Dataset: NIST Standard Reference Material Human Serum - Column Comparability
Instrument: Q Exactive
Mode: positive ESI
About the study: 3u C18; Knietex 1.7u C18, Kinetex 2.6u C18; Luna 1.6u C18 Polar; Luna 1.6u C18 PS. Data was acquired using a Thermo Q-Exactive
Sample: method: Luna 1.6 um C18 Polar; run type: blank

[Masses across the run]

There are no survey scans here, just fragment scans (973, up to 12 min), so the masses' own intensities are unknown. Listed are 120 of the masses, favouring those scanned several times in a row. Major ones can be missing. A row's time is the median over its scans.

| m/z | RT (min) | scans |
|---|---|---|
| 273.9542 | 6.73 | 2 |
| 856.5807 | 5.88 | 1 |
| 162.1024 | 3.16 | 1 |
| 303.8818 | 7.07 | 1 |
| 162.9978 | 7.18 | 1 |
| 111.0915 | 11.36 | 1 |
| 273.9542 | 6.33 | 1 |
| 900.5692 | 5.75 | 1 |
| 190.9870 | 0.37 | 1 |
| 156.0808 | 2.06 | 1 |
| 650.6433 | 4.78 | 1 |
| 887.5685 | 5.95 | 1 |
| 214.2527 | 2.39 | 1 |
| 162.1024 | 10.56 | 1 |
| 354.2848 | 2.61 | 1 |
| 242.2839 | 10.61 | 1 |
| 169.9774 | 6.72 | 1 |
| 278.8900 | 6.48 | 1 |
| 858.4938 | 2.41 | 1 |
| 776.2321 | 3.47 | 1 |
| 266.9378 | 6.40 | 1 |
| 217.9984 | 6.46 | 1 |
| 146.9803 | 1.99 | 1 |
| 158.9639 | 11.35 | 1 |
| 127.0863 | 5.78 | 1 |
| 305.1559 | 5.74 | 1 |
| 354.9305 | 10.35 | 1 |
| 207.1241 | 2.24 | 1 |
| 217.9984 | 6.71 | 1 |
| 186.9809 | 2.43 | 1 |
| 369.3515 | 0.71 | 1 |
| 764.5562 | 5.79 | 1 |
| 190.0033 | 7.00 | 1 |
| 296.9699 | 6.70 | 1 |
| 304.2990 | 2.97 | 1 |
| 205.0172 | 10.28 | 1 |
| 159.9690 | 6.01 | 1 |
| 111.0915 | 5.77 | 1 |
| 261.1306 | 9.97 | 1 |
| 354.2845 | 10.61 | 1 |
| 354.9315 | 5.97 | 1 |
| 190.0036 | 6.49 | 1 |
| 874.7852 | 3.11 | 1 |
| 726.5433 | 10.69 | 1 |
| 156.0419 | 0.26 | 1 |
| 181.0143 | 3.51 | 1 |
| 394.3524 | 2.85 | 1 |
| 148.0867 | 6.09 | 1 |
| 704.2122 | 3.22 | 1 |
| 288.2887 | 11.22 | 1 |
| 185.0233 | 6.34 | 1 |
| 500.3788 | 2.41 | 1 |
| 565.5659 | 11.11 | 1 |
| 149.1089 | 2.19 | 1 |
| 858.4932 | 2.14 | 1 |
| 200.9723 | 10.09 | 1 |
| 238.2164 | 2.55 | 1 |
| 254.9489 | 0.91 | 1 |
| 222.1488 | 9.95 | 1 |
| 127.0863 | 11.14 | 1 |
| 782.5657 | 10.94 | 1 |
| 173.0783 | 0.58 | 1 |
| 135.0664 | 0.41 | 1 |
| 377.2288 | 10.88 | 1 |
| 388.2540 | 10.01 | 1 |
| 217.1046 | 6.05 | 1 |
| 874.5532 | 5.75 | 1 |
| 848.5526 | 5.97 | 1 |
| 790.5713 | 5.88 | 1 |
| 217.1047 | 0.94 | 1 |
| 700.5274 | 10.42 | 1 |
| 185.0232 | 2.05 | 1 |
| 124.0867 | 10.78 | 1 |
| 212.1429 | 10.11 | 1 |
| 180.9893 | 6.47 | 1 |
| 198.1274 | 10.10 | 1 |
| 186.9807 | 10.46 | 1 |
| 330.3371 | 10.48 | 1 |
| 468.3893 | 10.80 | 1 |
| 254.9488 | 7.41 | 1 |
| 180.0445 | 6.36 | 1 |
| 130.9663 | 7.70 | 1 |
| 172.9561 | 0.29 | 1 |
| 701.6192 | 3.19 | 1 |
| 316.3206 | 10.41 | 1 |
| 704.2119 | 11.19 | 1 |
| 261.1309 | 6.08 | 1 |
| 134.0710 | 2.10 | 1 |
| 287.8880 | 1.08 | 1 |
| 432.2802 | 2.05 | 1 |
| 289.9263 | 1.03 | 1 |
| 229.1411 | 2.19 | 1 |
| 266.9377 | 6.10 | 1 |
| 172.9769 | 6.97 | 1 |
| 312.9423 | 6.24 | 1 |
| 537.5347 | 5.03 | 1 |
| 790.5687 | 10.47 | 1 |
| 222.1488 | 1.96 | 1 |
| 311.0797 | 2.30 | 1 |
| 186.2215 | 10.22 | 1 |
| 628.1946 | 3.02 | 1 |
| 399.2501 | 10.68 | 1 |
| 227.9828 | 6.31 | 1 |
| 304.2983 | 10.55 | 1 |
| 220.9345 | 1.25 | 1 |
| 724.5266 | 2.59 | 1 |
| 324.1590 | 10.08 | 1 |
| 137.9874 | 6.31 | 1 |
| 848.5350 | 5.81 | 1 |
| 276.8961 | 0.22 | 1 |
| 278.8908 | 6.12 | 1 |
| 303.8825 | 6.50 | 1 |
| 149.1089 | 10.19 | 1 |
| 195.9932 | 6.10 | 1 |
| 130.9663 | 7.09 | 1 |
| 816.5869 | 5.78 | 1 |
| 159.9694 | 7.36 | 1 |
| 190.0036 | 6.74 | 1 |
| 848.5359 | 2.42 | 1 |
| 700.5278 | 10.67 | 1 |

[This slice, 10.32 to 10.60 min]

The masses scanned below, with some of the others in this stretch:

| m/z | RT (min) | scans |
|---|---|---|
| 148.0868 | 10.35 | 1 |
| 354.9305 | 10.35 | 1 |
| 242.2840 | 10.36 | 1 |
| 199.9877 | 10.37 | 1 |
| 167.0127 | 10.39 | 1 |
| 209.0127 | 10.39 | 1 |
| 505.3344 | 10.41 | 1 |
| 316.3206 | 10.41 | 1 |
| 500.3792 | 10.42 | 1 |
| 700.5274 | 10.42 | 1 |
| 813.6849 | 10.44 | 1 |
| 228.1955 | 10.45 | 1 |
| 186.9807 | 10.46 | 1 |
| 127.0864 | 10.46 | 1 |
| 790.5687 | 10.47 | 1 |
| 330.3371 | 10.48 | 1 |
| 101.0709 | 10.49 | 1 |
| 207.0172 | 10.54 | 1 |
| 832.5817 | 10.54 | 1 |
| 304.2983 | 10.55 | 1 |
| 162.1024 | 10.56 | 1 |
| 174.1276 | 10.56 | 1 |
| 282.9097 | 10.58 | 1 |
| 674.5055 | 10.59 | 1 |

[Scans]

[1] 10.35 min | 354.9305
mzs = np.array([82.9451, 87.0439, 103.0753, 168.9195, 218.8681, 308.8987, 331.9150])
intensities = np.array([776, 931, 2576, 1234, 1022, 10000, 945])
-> Reads as inorganic or metal-containing ion. (p = 0.80)

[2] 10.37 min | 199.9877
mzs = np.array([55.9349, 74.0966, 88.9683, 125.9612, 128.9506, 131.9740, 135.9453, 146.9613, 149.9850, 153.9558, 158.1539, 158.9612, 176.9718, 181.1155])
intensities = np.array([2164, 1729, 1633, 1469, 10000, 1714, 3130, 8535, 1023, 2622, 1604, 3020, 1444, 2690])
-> Reads as inorganic or metal-containing ion. (p = 0.80)

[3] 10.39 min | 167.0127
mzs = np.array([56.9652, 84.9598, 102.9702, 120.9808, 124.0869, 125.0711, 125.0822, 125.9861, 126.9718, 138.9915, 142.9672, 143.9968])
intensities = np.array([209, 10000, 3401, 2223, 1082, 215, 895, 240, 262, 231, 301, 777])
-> Reads as inorganic or metal-containing ion. (p = 0.80)

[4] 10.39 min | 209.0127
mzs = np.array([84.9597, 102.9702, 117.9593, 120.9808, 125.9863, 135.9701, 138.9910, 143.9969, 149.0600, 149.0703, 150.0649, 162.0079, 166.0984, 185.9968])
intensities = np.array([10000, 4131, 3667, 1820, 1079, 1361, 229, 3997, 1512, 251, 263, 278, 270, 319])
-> Reads as inorganic or metal-containing ion. (p = 0.80)

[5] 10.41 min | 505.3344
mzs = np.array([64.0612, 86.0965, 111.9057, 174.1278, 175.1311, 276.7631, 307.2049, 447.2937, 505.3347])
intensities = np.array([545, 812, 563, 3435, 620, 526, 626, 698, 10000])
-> Unassigned.

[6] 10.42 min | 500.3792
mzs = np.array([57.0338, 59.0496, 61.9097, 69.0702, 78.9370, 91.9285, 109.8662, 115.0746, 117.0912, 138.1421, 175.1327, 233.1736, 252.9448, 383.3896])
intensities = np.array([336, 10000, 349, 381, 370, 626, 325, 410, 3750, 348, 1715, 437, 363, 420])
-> Peaks explained: 233.1736 C12H25O4+, 175.1327 C9H19O3+, 117.0912 C6H13O2+, 59.0496 C3H7O+. [M+NH4]+ of C24H50O9: PPG (8), CC(O)COC(C)COC(C)COC(C)COC(C)COC(C)COC(C)COC(C)CO, or an isomer much like it. (p = 0.97). Likely class: Organooxygen compounds.
Possible structures for C24H50O9 [M+NH4]+ (probability): PPG (8), CC(O)COC(C)COC(C)COC(C)COC(C)COC(C)COC(C)COC(C)CO 0.36; CC(O)COC(C)COC(C)COC(C)COCC(C)OCC(C)OCC(C)OCC(C)O 0.06; something else 0.58

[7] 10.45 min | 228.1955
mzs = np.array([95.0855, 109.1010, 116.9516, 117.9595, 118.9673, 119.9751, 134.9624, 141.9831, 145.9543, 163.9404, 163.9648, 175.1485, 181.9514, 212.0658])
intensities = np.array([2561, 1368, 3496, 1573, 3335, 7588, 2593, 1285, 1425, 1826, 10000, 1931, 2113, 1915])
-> Assigned ions: 175.1485 C13H19+, 109.1010 C8H13+, 95.0855 C7H11+. Tentative composition C13H26NO2+. Much of the strong signal is not assigned to this ion.

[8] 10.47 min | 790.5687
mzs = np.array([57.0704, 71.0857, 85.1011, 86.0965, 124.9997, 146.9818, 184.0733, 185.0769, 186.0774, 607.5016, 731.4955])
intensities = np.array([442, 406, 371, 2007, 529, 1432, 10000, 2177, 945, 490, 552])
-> Fragment formulas: 731.4955 C41H73NaO7P+, 146.9818 C2H5NaO4P+, 86.0965 C5H12N+, 71.0857 C5H11+, 57.0704 C4H9+. Tentative composition C44H82NNaO7P+. (p = 0.56) Likely class: Glycerophospholipids.

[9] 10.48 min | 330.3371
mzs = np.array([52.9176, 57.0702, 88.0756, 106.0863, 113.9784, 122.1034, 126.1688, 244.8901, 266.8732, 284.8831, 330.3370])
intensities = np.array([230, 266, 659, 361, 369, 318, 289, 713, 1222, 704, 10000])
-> Tentative composition C20H44NO2+. The call may need more than this one scan.

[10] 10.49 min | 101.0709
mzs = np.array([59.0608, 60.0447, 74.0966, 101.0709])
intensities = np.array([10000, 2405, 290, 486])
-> Precursor loses C2H2O to 59.0608. Assigned product ions: 60.0447 C2H6NO+, 59.0608 C2H7N2+. Likely formula C4H8N2O ([M+H]+, ion C4H9N2O+). (p = 0.82). Likely class: Carboxylic acids and derivatives.
Possible structures for C4H8N2O [M+H]+ (probability): N-(1-aminoethylidene)acetamide, CC(=O)N=C(C)N 0.12; N-(methyliminomethyl)acetamide, CN=CNC(C)=O 0.05; something else 0.83

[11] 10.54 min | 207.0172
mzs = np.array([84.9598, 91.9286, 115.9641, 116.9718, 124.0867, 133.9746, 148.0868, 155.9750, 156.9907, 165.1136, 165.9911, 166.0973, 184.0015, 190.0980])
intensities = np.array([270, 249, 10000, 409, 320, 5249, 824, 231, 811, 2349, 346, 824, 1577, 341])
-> Reads as inorganic or metal-containing ion. This scan alone may not settle the call. (p = 0.78)

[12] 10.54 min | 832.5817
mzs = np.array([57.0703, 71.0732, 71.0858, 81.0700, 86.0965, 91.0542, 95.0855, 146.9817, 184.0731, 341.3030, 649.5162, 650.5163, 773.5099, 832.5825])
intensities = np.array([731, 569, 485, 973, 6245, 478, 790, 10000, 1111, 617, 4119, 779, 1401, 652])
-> Precursor loses C3H9N to 773.5099. Peaks explained: 773.5099 C43H75NaO8P+, 146.9817 C2H5NaO4P+, 86.0965 C5H12N+. Likely formula C46H84NO8P ([M+Na]+, ion C46H84NNaO8P+). (p = 0.85) Likely class: Glycerophospholipids.

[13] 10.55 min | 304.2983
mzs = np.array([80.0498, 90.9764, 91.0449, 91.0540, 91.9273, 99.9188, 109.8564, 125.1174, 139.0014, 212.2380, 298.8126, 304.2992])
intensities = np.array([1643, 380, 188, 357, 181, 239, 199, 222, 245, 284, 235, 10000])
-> Likely Cetylpyridinium, CCCCCCCCCCCCCCCC[n+]1ccccc1 or a close isomer (C21H38N, [M]+). (p = 0.85) Likely class: Pyridines and derivatives. This scan alone may not settle the call.

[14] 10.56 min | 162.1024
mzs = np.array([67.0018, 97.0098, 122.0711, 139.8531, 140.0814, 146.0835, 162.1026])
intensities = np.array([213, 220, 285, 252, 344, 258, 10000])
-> Ion formula C9H12N3+; adduct and structure open. This scan alone may not settle the call.

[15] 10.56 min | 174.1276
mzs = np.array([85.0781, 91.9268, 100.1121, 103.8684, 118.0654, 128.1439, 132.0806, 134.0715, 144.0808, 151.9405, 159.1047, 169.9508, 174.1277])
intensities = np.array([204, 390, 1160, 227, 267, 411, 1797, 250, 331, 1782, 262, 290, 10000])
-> Precursor loses C3H6 to 132.0806, C4H8 to 118.0654. Likely formula C12H15N ([M+H]+, ion C12H16N+).

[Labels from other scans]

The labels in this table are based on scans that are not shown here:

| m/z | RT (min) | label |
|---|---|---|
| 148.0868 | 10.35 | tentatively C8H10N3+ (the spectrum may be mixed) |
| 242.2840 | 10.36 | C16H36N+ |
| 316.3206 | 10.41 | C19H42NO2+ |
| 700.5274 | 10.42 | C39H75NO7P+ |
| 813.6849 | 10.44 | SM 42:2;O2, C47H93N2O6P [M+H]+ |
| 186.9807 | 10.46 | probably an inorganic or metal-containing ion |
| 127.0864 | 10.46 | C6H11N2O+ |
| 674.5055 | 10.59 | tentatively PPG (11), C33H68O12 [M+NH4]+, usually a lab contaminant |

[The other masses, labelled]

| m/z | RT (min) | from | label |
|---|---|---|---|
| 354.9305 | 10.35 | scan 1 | probably an inorganic or metal-containing ion |
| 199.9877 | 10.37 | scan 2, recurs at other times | probably an inorganic or metal-containing ion (perhaps background, or a peak's tail) |
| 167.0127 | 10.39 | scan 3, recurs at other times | probably an inorganic or metal-containing ion (perhaps background, or a peak's tail) |
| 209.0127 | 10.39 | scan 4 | probably an inorganic or metal-containing ion |
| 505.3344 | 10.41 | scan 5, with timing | probably [M+Na]+ of the molecule that gives 500.3792 (PPG (8) or an isomer), usually a lab contaminant |
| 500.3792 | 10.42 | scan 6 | PPG (8) or an isomer, C24H50O9 [M+NH4]+, usually a lab contaminant |
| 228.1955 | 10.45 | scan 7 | tentatively C13H26NO2+ (the spectrum may be mixed) |
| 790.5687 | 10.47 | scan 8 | tentatively C44H82NNaO7P+ |
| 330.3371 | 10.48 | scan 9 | tentatively C20H44NO2+ |
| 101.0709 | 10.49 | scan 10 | probably C4H8N2O [M+H]+ |
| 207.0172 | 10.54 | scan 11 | probably an inorganic or metal-containing ion |
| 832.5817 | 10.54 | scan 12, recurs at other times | probably C46H84NO8P [M+Na]+ (perhaps background, or a peak's tail) |
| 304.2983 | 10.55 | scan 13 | likely Cetylpyridinium or an isomer, C21H38N [M]+, usually a lab contaminant |
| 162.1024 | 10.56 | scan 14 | probably C9H12N3+ |
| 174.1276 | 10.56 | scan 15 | probably C12H15N [M+H]+ |
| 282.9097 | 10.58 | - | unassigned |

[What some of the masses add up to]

- At 10.42 min, 2 masses probably come from one molecule, PPG (8) or an isomer (C24H50O9), usually a lab contaminant: 500.3792 [M+NH4]+ and 505.3344 [M+Na]+.